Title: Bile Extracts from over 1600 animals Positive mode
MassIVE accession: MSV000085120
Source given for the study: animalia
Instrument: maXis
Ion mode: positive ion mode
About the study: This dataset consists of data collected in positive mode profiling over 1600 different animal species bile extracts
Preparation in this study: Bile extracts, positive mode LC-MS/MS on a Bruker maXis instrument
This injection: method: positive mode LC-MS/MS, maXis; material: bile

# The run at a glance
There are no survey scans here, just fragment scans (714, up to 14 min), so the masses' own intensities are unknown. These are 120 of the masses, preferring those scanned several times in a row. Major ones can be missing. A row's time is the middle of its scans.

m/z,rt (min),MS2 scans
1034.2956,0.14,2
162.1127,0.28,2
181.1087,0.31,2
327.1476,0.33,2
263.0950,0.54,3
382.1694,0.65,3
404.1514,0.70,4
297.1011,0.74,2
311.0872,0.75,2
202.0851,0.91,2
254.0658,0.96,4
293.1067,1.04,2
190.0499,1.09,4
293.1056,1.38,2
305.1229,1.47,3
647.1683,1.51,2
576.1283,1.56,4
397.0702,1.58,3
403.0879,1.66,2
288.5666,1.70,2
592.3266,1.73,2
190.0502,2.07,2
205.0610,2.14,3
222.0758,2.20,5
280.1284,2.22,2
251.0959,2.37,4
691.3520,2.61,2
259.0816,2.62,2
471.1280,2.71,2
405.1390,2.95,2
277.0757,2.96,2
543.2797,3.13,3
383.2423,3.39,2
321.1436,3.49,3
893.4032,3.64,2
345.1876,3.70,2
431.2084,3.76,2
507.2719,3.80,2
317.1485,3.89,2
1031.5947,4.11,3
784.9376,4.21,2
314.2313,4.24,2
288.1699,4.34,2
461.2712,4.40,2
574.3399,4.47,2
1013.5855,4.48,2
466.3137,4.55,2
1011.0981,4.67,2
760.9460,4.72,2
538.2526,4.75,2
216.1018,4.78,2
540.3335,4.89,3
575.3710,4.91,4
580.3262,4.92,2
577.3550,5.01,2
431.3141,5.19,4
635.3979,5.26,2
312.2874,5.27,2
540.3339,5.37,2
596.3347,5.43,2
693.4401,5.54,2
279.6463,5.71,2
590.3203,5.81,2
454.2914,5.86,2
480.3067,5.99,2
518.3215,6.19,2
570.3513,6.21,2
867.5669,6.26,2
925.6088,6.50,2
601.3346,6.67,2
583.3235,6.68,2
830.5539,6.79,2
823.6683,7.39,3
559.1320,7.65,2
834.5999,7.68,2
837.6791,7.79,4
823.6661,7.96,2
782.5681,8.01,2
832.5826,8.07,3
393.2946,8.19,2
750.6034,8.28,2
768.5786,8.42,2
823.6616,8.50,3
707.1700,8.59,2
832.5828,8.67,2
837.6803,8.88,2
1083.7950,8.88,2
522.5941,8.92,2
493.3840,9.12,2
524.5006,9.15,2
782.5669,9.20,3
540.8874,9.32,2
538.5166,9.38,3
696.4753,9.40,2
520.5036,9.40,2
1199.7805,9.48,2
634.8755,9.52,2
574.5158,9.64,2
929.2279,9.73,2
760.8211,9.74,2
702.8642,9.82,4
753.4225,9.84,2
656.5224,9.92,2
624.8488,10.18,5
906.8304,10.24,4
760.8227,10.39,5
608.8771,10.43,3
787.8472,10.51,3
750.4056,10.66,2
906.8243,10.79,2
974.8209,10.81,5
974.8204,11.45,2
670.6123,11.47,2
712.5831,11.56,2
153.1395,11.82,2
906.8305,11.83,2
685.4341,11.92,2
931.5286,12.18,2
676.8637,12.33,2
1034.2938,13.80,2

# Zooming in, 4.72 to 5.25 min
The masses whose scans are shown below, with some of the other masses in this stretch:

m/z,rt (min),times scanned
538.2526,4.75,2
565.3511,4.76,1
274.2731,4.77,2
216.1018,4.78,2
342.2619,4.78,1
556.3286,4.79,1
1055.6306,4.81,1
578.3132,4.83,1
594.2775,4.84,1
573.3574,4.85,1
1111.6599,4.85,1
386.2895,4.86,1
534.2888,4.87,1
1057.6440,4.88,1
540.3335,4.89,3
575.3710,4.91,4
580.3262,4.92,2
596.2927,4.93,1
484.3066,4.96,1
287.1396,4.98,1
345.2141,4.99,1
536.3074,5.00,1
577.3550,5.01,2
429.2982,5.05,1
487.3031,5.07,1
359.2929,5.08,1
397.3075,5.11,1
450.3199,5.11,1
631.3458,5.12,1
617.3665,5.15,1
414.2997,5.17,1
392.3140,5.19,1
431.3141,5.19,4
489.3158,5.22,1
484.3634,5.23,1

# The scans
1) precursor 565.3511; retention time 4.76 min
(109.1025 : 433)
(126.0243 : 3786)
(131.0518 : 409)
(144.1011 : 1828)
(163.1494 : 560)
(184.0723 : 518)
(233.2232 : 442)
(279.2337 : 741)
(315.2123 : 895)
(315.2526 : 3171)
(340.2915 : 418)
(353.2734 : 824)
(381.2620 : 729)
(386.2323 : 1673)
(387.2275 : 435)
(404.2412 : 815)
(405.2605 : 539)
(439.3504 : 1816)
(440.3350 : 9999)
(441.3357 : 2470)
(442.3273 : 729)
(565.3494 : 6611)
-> Ion C27H53N2O8S+, likely [M+H]+ of C27H52N2O8S; structure open. Confidence 0.93.
Ranked candidates for C27H52N2O8S [M+H]+: C[N+](C)(C)CC(CC(=O)[O-])OC(=O)CCCCCCCCCCCCCCCCC(=O)NCCS(=O)(=O)O (in silico) (22%); other (78%)
Peak formulas, by exact mass: m/z 565.3494 precursor; m/z 440.3350 C25H46NO5+ loss of C2H7NO3S; m/z 439.3504 C25H47N2O4+ loss of C2H6O4S; m/z 387.2275 C19H35N2O4S+ loss of C8H18O4; m/z 386.2323 C20H36NO4S+ loss of C7H17NO4; m/z 315.2526 C18H35O4+; m/z 315.2123 C16H31N2O2S+; m/z 279.2337 C18H31O2+; m/z 233.2232 C12H29N2O2+; m/z 163.1494 C12H19+; m/z 144.1011 C7H14NO2+; m/z 131.0518 C6H11OS+; m/z 109.1025 C8H13+

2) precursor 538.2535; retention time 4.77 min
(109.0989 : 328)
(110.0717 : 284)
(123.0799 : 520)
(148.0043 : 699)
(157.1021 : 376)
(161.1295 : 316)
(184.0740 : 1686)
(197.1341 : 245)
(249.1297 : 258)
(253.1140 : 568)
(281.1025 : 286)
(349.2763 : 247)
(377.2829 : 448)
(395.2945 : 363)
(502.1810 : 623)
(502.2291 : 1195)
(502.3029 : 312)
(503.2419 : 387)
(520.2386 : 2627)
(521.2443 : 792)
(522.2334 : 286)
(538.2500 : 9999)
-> Low-mass fragments fit 157.1021 C12H13+.

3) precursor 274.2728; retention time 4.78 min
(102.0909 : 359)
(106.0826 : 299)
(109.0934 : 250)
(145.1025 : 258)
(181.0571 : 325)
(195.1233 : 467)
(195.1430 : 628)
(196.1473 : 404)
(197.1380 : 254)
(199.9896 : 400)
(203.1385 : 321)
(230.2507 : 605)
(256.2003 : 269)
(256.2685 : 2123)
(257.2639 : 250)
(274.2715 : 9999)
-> The ion is C16H36NO2+. This scan alone may not settle the call.

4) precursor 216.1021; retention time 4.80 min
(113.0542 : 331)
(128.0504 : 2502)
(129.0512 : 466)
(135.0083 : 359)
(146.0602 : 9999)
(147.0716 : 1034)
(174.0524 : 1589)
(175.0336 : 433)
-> Tentative formulas, best first: C13H14NO2+ 0.87. Top candidate: [M+H]+ of C13H13NO2. Under C13H14NO2+: peaks explained: 146.0602 C9H8NO+, 128.0504 C9H6N+.

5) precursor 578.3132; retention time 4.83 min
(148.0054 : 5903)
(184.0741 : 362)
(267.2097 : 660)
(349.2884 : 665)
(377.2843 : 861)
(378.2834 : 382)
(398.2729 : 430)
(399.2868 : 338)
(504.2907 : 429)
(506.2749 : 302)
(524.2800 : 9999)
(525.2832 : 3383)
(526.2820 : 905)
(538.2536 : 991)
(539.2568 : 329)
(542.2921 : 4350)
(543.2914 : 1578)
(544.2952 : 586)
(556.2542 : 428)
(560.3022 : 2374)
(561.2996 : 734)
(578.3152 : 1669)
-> The ion is C29H49NNaO7S+. Confidence 0.93.
Peak formulas, by exact mass: m/z 578.3152 precursor; m/z 560.3022 C29H47NNaO6S+ loss of H2O; m/z 504.2907 C26H43NNaO7+ loss of C3H6S

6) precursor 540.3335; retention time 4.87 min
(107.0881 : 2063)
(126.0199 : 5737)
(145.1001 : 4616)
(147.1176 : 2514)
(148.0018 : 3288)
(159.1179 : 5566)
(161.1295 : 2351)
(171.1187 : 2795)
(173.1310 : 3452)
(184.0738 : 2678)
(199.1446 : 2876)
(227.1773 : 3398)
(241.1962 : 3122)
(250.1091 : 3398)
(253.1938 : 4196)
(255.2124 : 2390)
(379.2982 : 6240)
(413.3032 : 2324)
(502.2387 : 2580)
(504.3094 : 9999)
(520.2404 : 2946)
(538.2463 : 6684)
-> The ion is C29H50NO6S+. Confidence 0.99.
Ranked candidates for C29H51NO7S [M+H-H2O]+: CC(CCCC(C)C1CCC2C3C(O)CC4CC(O)CCC4(C)C3CC(O)C12C)C(=O)NCCS(=O)(=O)O (26%); other (74%)
Peak formulas, by exact mass: m/z 504.3094 C29H46NO4S+ loss of 2 H2O; m/z 413.3032 C27H41O3+; m/z 379.2982 C27H39O+; m/z 253.1938 C19H25+; m/z 227.1773 C17H23+; m/z 173.1310 C13H17+; m/z 171.1187 C10H19S+; m/z 159.1179 C12H15+; m/z 147.1176 C11H15+; m/z 145.1001 C11H13+; m/z 126.0199 C5H4NO3+

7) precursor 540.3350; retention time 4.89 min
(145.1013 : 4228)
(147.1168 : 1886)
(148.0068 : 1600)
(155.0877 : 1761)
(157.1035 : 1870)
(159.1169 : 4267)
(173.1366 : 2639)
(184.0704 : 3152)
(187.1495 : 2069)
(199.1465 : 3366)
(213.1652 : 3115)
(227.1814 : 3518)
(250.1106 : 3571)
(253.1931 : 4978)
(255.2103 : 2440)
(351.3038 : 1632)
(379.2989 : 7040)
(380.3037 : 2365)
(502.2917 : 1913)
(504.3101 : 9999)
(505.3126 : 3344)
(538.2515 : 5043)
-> Low-mass fragments fit 159.1169 C12H15+, 145.1013 C11H13+.

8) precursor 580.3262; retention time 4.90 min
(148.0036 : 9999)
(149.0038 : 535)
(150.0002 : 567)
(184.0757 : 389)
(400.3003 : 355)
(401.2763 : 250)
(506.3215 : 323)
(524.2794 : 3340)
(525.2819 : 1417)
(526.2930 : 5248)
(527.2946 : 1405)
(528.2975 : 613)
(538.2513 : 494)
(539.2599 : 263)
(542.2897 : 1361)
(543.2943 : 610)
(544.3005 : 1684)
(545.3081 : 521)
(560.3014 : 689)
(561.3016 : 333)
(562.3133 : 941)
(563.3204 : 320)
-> Tentatively CC(CCCC(C)C1CCC2C3C(O)CC4CC(O)CCC4(C)C3CC(O)C12C)C(=O)NCCS(=O)(=O)O or a related isomer (C29H51NO7S, [M+Na]+). Confidence 0.51.
Ranked candidates for C29H51NO7S [M+Na]+: CC(CCCC(C)C1CCC2C3C(O)CC4CC(O)CCC4(C)C3CC(O)C12C)C(=O)NCCS(=O)(=O)O (10%); CC(CCCC(C)C1CCC2C3C(O)CC4CC(O)CC(O)C4(C)C3CCC12C)C(=O)NCCS(=O)(=O)O (5%); other (85%)
Peak formulas, by exact mass: m/z 562.3133 C29H49NNaO6S+ loss of H2O; m/z 149.0038 C6H6NaOS+

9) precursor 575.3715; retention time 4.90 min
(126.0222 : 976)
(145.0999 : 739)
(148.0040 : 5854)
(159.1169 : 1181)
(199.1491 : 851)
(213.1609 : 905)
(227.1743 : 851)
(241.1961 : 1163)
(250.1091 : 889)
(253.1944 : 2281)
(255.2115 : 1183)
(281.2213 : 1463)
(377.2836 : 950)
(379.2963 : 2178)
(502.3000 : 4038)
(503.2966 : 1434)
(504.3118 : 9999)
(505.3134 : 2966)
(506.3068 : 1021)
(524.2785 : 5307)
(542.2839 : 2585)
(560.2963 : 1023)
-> Appears at about the same time as scan 8, and the two masses fit one molecule, C29H51NO7S, as [M+Na]+ there and [M+NH4]+ here. The ion is then C29H55N2O7S+.
Ranked candidates for C29H51NO7S [M+NH4]+: CC(CCCC(C)C1CCC2C3C(O)CC4CC(O)CCC4(C)C3CC(O)C12C)C(=O)NCCS(=O)(=O)O (17%); other (83%)
Peak formulas, by exact mass: m/z 504.3118 C29H46NO4S+; m/z 281.2213 C16H29N2O2+; m/z 255.2115 C19H27+; m/z 253.1944 C19H25+; m/z 227.1743 C12H23N2O2+; m/z 213.1609 C11H21N2O2+; m/z 199.1491 C15H19+; m/z 159.1169 C12H15+; m/z 145.0999 C11H13+; m/z 126.0222 C2H8NO3S+

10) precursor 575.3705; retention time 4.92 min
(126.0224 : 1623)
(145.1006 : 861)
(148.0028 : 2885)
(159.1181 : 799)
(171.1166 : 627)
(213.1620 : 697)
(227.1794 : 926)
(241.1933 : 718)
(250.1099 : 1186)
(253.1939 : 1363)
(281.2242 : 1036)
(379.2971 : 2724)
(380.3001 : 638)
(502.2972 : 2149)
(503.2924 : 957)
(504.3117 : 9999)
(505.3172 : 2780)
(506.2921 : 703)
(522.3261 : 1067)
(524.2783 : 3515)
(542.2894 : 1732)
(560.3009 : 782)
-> Comes out with scan 8, and together they fit one molecule, C29H51NO7S, as [M+Na]+ there and [M+NH4]+ here. Tentatively CC(CCCC(C)C1CCC2C3C(O)CC4CC(O)CCC4(C)C3CC(O)C12C)C(=O)NCCS(=O)(=O)O or a related isomer (C29H51NO7S, [M+NH4]+). Confidence 0.51.
Ranked candidates for C29H51NO7S [M+NH4]+: CC(CCCC(C)C1CCC2C3C(O)CC4CC(O)CCC4(C)C3CC(O)C12C)C(=O)NCCS(=O)(=O)O (26%); CC(CCCC(C)C1CCC2C3C(O)CC4CC(O)CC(O)C4(C)C3CCC12C)C(=O)NCCS(=O)(=O)O (4%); other (70%)
Peak formulas, by exact mass: m/z 522.3261 C29H48NO5S+ loss of 2 H2O + NH3; m/z 253.1939 C19H25+; m/z 227.1794 C17H23+; m/z 213.1620 C16H21+; m/z 171.1166 C13H15+; m/z 159.1181 C12H15+; m/z 145.1006 C11H13+; m/z 126.0224 C2H8NO3S+

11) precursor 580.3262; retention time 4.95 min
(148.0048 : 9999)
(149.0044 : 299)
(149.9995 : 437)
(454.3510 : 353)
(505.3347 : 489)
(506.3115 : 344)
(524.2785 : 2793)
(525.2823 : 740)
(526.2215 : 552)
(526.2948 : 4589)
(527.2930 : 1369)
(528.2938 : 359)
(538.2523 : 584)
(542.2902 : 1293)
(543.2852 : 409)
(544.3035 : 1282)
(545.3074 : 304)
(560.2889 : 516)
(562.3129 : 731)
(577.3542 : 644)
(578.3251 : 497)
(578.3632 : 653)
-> Tentatively CC(CCCC(C)C1CCC2C3C(O)CC4CC(O)CCC4(C)C3CC(O)C12C)C(=O)NCCS(=O)(=O)O or a related isomer (C29H51NO7S, [M+Na]+). Confidence 0.51.
Ranked candidates for C29H51NO7S [M+Na]+: CC(CCCC(C)C1CCC2C3C(O)CC4CC(O)CCC4(C)C3CC(O)C12C)C(=O)NCCS(=O)(=O)O (10%); CC(CCCC(C)C1CCC2C3C(O)CC4CC(O)CC(O)C4(C)C3CCC12C)C(=O)NCCS(=O)(=O)O (5%); other (85%)
Peak formulas, by exact mass: m/z 562.3129 C29H49NNaO6S+ loss of H2O; m/z 505.3347 C28H50NaO4S+ loss of CHNO3

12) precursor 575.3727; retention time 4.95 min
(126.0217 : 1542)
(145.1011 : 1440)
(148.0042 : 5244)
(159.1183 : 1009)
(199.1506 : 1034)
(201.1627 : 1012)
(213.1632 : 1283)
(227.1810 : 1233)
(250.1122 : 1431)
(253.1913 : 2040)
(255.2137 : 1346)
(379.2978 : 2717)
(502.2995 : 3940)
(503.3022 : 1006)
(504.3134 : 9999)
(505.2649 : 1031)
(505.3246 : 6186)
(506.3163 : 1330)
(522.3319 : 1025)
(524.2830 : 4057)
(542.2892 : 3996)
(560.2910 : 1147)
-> Elutes with scan 8, and together they fit one molecule, C29H51NO7S, as [M+Na]+ there and [M+NH4]+ here. Tentatively CC(CCCC(C)C1CCC2C3C(O)CC4CC(O)CCC4(C)C3CC(O)C12C)C(=O)NCCS(=O)(=O)O or a related isomer (C29H51NO7S, [M+NH4]+). Confidence 0.51.
Ranked candidates for C29H51NO7S [M+NH4]+: CC(CCCC(C)C1CCC2C3C(O)CC4CC(O)CCC4(C)C3CC(O)C12C)C(=O)NCCS(=O)(=O)O (26%); CC(CCCC(C)C1CCC2C3C(O)CC4CC(O)CC(O)C4(C)C3CCC12C)C(=O)NCCS(=O)(=O)O (4%); other (70%)
Peak formulas, by exact mass: m/z 506.3163 C25H48NO7S+ loss of C4H7N; m/z 504.3134 C29H46NO4S+; m/z 255.2137 C16H31S+; m/z 253.1913 C14H25N2O2+; m/z 250.1122 C10H20NO4S+; m/z 213.1632 C16H21+; m/z 201.1627 C15H21+; m/z 199.1506 C12H23S+; m/z 159.1183 C12H15+; m/z 145.1011 C11H13+; m/z 126.0217 C2H8NO3S+

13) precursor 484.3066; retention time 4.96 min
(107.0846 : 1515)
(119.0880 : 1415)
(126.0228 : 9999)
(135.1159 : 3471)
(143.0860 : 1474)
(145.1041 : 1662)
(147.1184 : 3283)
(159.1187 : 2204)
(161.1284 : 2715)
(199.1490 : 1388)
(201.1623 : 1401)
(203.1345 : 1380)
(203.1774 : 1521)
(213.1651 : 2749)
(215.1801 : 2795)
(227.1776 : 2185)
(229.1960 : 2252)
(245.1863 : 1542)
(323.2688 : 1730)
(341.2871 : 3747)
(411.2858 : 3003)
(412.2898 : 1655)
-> Tentatively Taurolithocholic acid, CC(CCC(=O)NCCS(=O)(=O)O)C1CCC2C3CCC4CC(O)CCC4(C)C3CCC12C (C26H45NO5S, [M+H]+). Confidence 0.52. Likely class: Steroids and steroid derivatives. This scan alone may not settle the call.
Ranked candidates for C26H45NO5S [M+H]+: Taurolithocholic acid, CC(CCC(=O)NCCS(=O)(=O)O)C1CCC2C3CCC4CC(O)CCC4(C)C3CCC12C (52%); CC(CCC(=O)NCCS(=O)(=O)O)C1CCC2C3CCC4CC(O)CCC4(C)C3CC(C)C12 (3%); other (45%)
Peak formulas, by exact mass: m/z 412.2898 C23H42NO3S+ loss of C3H4O2; m/z 229.1960 C17H25+; m/z 227.1776 C17H23+; m/z 215.1801 C16H23+; m/z 201.1623 C15H21+; m/z 199.1490 C15H19+; m/z 159.1187 C9H19S+; m/z 147.1184 C11H15+; m/z 145.1041 C8H17S+; m/z 143.0860 C11H11+; m/z 135.1159 C10H15+; m/z 126.0228 C2H8NO3S+; m/z 119.0880 C6H15S+; m/z 107.0846 C8H11+

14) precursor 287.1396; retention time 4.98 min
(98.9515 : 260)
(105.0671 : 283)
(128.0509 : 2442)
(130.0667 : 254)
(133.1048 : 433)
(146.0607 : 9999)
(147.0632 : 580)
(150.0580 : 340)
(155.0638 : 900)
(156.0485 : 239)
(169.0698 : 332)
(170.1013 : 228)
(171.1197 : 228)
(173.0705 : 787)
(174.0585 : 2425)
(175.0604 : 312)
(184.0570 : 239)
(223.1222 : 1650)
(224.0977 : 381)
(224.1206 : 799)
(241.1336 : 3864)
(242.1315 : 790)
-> Tentatively 3-methyl-2-(quinoline-2-carbonylamino)pentanoic acid, CCC(C)C(NC(=O)c1ccc2ccccc2n1)C(=O)O or a related isomer (C16H18N2O3, [M+H]+). Confidence 0.58.
Ranked candidates for C16H18N2O3 [M+H]+: 3-methyl-2-(quinoline-2-carbonylamino)pentanoic acid, CCC(C)C(NC(=O)c1ccc2ccccc2n1)C(=O)O (22%); other (78%)
Peak formulas, by exact mass: m/z 241.1336 C15H17N2O+ loss of CH2O2; m/z 223.1222 C15H15N2+ loss of CH2O2 + H2O; m/z 173.0705 C10H9N2O+ loss of C6H10O2; m/z 146.0607 C9H8NO+ loss of C7H11NO2; m/z 128.0509 C9H6N+ loss of C7H13NO3

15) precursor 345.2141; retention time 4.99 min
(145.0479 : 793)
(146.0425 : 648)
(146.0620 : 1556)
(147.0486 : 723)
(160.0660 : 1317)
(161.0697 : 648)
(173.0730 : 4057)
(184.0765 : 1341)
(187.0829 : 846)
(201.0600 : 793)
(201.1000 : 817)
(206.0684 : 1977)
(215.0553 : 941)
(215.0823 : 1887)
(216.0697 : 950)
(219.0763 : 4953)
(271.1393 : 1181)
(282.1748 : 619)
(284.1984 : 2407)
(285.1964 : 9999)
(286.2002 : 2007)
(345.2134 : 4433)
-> Ion C20H29N2O3+, likely [M+H]+ of C20H28N2O3; structure open. This scan alone may not settle the call. Confidence 0.78.
Peak formulas, by exact mass: m/z 345.2134 precursor; m/z 285.1964 C18H25N2O+ loss of C2H4O2; m/z 284.1984 C19H26NO+ loss of CH3NO2; m/z 219.0763 C11H11N2O3+ loss of C9H18; m/z 215.0823 C12H11N2O2+ loss of C8H18O; m/z 184.0765 C12H10NO+ loss of C8H19NO2

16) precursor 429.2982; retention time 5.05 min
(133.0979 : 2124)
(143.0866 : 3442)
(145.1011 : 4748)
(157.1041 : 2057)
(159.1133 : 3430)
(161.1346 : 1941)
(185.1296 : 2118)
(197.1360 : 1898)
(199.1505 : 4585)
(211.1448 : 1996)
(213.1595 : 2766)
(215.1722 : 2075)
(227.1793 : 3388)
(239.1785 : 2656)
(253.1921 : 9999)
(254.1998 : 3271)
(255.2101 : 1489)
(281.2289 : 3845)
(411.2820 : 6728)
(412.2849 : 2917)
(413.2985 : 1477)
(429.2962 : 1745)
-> The ion is C27H41O4+. Some main peaks are unassigned, so the spectrum may be mixed.

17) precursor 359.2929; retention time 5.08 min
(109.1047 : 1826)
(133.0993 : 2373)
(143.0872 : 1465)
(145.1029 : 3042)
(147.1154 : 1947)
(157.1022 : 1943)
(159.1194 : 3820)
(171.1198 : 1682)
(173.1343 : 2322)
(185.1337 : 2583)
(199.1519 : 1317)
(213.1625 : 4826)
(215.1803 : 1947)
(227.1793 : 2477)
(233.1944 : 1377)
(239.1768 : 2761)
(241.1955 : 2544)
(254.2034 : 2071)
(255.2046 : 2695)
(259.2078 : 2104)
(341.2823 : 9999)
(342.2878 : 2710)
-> Tentative composition C24H39O2+. This ion alone may not settle the call. Confidence 0.75.
Peak formulas, by exact mass: m/z 341.2823 C24H37O+ loss of H2O; m/z 259.2078 C18H27O+ loss of C6H12O; m/z 241.1955 C18H25+ loss of C6H14O2; m/z 227.1793 C17H23+ loss of C7H16O2; m/z 215.1803 C16H23+ loss of C8H16O2; m/z 213.1625 C16H21+ loss of C8H18O2; m/z 185.1337 C14H17+ loss of C10H22O2; m/z 157.1022 C12H13+; m/z 147.1154 C11H15+; m/z 143.0872 C11H11+

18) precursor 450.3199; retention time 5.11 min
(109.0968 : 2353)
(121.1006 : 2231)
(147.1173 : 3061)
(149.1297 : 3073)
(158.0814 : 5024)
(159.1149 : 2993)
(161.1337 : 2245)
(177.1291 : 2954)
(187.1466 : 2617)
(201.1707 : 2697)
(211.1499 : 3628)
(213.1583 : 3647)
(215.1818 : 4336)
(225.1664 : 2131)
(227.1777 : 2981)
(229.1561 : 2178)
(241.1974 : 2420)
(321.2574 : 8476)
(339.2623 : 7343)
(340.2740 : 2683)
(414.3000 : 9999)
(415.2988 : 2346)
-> [M+H]+ of C26H43NO5, probably Glycoursodeoxycholic acid, CC(CCC(=O)NCC(=O)O)C1CCC2C3C(O)CC4CC(O)CCC4(C)C3CCC12C. Confidence 0.80. Likely class: Steroids and steroid derivatives.
Ranked candidates for C26H43NO5 [M+H]+: Glycoursodeoxycholic acid, CC(CCC(=O)NCC(=O)O)C1CCC2C3C(O)CC4CC(O)CCC4(C)C3CCC12C (80%); glycodeoxycholic acid, CC(CCC(=O)NCC(=O)O)C1CCC2C3CCC4CC(O)CCC4(C)C3CC(O)C12C (3%); other (17%)
Peak formulas, by exact mass: m/z 414.3000 C26H40NO3+ loss of 2 H2O; m/z 321.2574 C24H33+; m/z 241.1974 C18H25+; m/z 227.1777 C17H23+; m/z 211.1499 C16H19+; m/z 187.1466 C14H19+; m/z 177.1291 C12H17O+; m/z 161.1337 C12H17+; m/z 158.0814 C7H12NO3+ (*C(C)CCC(=O)NCC(=O)O); m/z 147.1173 C11H15+; m/z 121.1006 C9H13+

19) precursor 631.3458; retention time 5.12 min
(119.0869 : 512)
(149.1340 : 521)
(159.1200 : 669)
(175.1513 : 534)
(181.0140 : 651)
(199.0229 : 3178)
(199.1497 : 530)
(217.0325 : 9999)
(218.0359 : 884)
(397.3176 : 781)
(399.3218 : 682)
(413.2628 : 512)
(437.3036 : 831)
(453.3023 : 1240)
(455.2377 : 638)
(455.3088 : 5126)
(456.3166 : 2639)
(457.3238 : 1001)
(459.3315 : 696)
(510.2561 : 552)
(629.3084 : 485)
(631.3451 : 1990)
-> Tentative composition C33H52NaO10+. Confidence 0.54.
Peak formulas, by exact mass: m/z 631.3451 precursor; m/z 455.3088 C27H44NaO4+ loss of C6H8O6; m/z 455.2377 C25H36NaO6+ loss of C8H16O4; m/z 413.2628 C24H38NaO4+; m/z 199.1497 C15H19+; m/z 181.0140 C8H5O5+; m/z 149.1340 C11H17+; m/z 119.0869 C9H11+

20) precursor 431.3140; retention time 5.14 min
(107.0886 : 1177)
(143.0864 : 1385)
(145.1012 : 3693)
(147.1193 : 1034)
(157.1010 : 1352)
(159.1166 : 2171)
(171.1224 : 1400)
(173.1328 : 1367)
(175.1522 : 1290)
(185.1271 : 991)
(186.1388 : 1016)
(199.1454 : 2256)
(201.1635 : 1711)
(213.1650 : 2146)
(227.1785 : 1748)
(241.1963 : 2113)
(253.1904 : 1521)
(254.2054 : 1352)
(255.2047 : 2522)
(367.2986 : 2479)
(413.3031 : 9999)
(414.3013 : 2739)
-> The ion is C27H43O4+. Confidence 1.00.
Peak formulas, by exact mass: m/z 413.3031 C27H41O3+ loss of H2O; m/z 367.2986 C26H39O+ loss of CH2O2 + H2O; m/z 241.1963 C18H25+ loss of C9H18O4; m/z 227.1785 C17H23+; m/z 213.1650 C16H21+; m/z 201.1635 C15H21+; m/z 173.1328 C13H17+; m/z 159.1166 C12H15+; m/z 157.1010 C12H13+; m/z 145.1012 C11H13+; m/z 143.0864 C11H11+

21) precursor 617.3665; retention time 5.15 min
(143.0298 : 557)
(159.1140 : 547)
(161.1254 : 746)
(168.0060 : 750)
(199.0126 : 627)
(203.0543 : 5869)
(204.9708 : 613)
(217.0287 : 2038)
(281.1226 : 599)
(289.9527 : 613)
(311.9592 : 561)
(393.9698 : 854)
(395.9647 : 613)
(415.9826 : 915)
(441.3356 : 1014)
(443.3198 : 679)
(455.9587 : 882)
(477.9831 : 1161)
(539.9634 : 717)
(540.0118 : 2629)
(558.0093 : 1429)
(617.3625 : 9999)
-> Tentative composition C35H53O9+. This scan alone may not settle the call.

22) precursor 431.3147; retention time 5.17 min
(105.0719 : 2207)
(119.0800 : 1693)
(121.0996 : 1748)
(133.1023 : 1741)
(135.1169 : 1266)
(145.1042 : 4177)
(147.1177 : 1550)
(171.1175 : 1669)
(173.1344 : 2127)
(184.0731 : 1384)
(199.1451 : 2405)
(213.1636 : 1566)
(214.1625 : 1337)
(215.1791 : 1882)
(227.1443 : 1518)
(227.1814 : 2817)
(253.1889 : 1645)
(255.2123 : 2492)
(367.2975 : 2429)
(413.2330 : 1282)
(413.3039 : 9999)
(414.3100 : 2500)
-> The ion is C27H43O4+. Confidence 0.98. Likely class: Steroids and steroid derivatives.
Peak formulas, by exact mass: m/z 413.3039 C27H41O3+ loss of H2O; m/z 367.2975 C26H39O+ loss of CH2O2 + H2O; m/z 255.2123 C19H27+ loss of C8H16O4; m/z 227.1814 C17H23+; m/z 227.1443 C16H19O+; m/z 215.1791 C16H23+; m/z 213.1636 C16H21+; m/z 171.1175 C13H15+; m/z 147.1177 C11H15+; m/z 135.1169 C10H15+; m/z 133.1023 C10H13+; m/z 121.0996 C9H13+

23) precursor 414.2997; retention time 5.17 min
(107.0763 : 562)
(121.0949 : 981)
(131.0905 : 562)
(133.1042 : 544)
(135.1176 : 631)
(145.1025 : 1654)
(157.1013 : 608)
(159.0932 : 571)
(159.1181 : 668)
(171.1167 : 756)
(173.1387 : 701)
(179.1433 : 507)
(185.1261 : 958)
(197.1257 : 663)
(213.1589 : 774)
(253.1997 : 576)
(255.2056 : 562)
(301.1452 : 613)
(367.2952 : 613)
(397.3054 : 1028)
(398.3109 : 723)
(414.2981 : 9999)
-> Tentative composition C26H40NO3+. May be an in-source fragment.

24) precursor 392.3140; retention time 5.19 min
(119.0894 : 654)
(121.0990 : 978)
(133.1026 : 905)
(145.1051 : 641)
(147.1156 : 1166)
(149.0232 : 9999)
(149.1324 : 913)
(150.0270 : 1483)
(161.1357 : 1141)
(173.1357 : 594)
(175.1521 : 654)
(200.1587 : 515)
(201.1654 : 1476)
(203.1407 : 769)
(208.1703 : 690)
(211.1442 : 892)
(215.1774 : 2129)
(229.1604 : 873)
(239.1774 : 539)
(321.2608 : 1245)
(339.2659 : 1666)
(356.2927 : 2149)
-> Tentative composition C24H42NO3+. Confidence 0.65.
Ranked candidates for C24H41NO3 [M+H]+: CC(CCC(N)=O)C1CCC2C3CCC4CC(O)CCC4(C)C3CC(O)C12C (15%); CC(CCC(=O)O)C1CCC2C3CCC4CC(N)CCC4(C)C3CC(O)C12C (5%); CC(CCC(N)=O)C1CCC2C3C(O)CC4CC(O)CCC4(C)C3CCC12C (5%); other (75%)
Peak formulas, by exact mass: m/z 356.2927 C24H38NO+ loss of 2 H2O; m/z 339.2659 C24H35O+ loss of 2 H2O + NH3; m/z 321.2608 C24H33+; m/z 215.1774 C16H23+ loss of C8H19NO3; m/z 208.1703 C13H22NO+ loss of C11H20O2; m/z 201.1654 C15H21+ loss of C9H21NO3; m/z 149.1324 C11H17+; m/z 149.0232 C8H5O3+; m/z 147.1156 C11H15+; m/z 133.1026 C10H13+

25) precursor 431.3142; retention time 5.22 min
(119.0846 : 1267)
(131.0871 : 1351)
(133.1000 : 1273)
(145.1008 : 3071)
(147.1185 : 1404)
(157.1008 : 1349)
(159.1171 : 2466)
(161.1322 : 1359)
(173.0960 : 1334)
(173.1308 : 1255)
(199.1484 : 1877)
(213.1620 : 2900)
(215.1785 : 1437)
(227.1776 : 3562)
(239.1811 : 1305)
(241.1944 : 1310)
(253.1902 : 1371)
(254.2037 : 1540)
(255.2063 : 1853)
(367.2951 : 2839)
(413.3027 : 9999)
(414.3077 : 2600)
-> [M+H-2H2O]+ of C27H46O6; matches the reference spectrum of CC(CCCC(CO)C(=O)O)C1CCC2C3C(O)CC4CC(O)CCC4(C)C3CC(O)C12C. The spectrum does not separate it from Varanic acid (CC(CCC(O)C(C)C(=O)O)C1CCC2C3C(O)CC4CC(O)CCC4(C)C3CC(O)C12C).
Peak formulas, by exact mass: m/z 413.3027 C27H41O3+ loss of H2O; m/z 241.1944 C18H25+ loss of C9H18O4; m/z 239.1811 C18H23+ loss of C9H20O4; m/z 227.1776 C17H23+; m/z 215.1785 C16H23+; m/z 213.1620 C16H21+; m/z 199.1484 C15H19+; m/z 173.1308 C13H17+; m/z 161.1322 C12H17+; m/z 159.1171 C12H15+; m/z 157.1008 C12H13+; m/z 147.1185 C11H15+; m/z 145.1008 C11H13+; m/z 133.1000 C10H13+; m/z 131.0871 C10H11+; m/z 119.0846 C9H11+

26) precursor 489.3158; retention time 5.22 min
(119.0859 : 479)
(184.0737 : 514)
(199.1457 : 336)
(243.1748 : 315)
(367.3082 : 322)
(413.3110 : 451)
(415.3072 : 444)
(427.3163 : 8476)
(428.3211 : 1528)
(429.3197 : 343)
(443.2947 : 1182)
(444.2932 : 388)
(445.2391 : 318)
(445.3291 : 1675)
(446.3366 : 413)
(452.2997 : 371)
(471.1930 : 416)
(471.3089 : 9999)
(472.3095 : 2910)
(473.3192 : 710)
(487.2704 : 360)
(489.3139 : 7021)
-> Ion C27H46NaO6+, likely [M+Na]+ of C27H46O6; structure open. Confidence 0.95.
Ranked candidates for C27H46O6 [M+Na]+: CC(CCC(O)C(C)C(=O)O)C1CCC2C3C(O)CC4CC(O)CCC4(C)C3CC(O)C12C (7%); CC(CCCC(C)(O)C(=O)O)C1CCC2C3C(O)CC4CC(O)CCC4(C)C3CC(O)C12C (5%); other (88%)
Peak formulas, by exact mass: m/z 489.3139 precursor; m/z 471.3089 C27H44NaO5+ loss of H2O; m/z 445.3291 C26H46NaO4+ loss of CO2; m/z 427.3163 C26H44NaO3+ loss of CH2O3; m/z 119.0859 C9H11+

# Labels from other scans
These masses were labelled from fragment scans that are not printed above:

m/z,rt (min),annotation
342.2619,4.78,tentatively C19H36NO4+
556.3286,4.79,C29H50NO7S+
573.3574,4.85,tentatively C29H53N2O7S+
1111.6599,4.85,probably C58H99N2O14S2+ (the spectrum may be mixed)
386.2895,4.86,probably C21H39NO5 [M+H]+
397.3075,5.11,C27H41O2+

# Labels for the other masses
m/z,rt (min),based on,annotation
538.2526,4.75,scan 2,unknown
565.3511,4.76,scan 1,probably C27H52N2O8S [M+H]+
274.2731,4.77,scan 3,probably C16H36NO2+
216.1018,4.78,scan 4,unknown
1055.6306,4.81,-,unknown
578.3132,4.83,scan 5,C29H49NNaO7S+
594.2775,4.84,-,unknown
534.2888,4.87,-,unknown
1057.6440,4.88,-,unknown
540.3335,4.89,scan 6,C29H50NO6S+
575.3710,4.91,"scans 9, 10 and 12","tentatively CC(CCCC(C)C1CCC2C3C(O)CC4CC(O)CCC4(C)C3CC(O)C12C)C(=O)NCCS(=O)(=O)O or an isomer, C29H51NO7S [M+NH4]+"
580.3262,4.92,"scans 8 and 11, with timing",probably [M+Na]+ of the molecule that gives 575.3710 (C29H51NO7S)
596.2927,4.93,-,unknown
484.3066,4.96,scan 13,"tentatively Taurolithocholic acid, C26H45NO5S [M+H]+"
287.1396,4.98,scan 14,"tentatively 3-methyl-2-(quinoline-2-carbonylamino)pentanoic acid or an isomer, C16H18N2O3 [M+H]+"
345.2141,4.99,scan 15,probably C20H28N2O3 [M+H]+
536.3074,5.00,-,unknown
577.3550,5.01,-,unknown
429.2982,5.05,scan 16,probably C27H41O4+ (the spectrum may be mixed)
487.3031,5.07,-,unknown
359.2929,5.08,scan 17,tentatively C24H39O2+
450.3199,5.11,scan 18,"likely Glycoursodeoxycholic acid, C26H43NO5 [M+H]+"
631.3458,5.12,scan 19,tentatively C33H52NaO10+
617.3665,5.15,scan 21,tentatively C35H53O9+
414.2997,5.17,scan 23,tentatively C26H40NO3+
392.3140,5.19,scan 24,tentatively C24H42NO3+
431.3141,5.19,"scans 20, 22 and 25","putatively CC(CCCC(CO)C(=O)O)C1CCC2C3C(O)CC4CC(O)CCC4(C)C3CC(O)C12C or an isomer, C27H46O6 [M+H-2H2O]+"
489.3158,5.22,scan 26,probably C27H46O6 [M+Na]+
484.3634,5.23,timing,probably [M+NH4]+ of the molecule that gives 431.3141 (C27H46O6)

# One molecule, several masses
- At 4.91 min, 2 masses probably come from one molecule, tentatively CC(CCCC(C)C1CCC2C3C(O)CC4CC(O)CCC4(C)C3CC(O)C12C)C(=O)NCCS(=O)(=O)O or an isomer (C29H51NO7S): 575.3710 [M+NH4]+ and 580.3262 [M+Na]+.
- At 5.19 min, 2 masses probably come from one molecule, putatively CC(CCCC(CO)C(=O)O)C1CCC2C3C(O)CC4CC(O)CCC4(C)C3CC(O)C12C or an isomer (C27H46O6): 431.3141 [M+H-2H2O]+ and 484.3634 [M+NH4]+.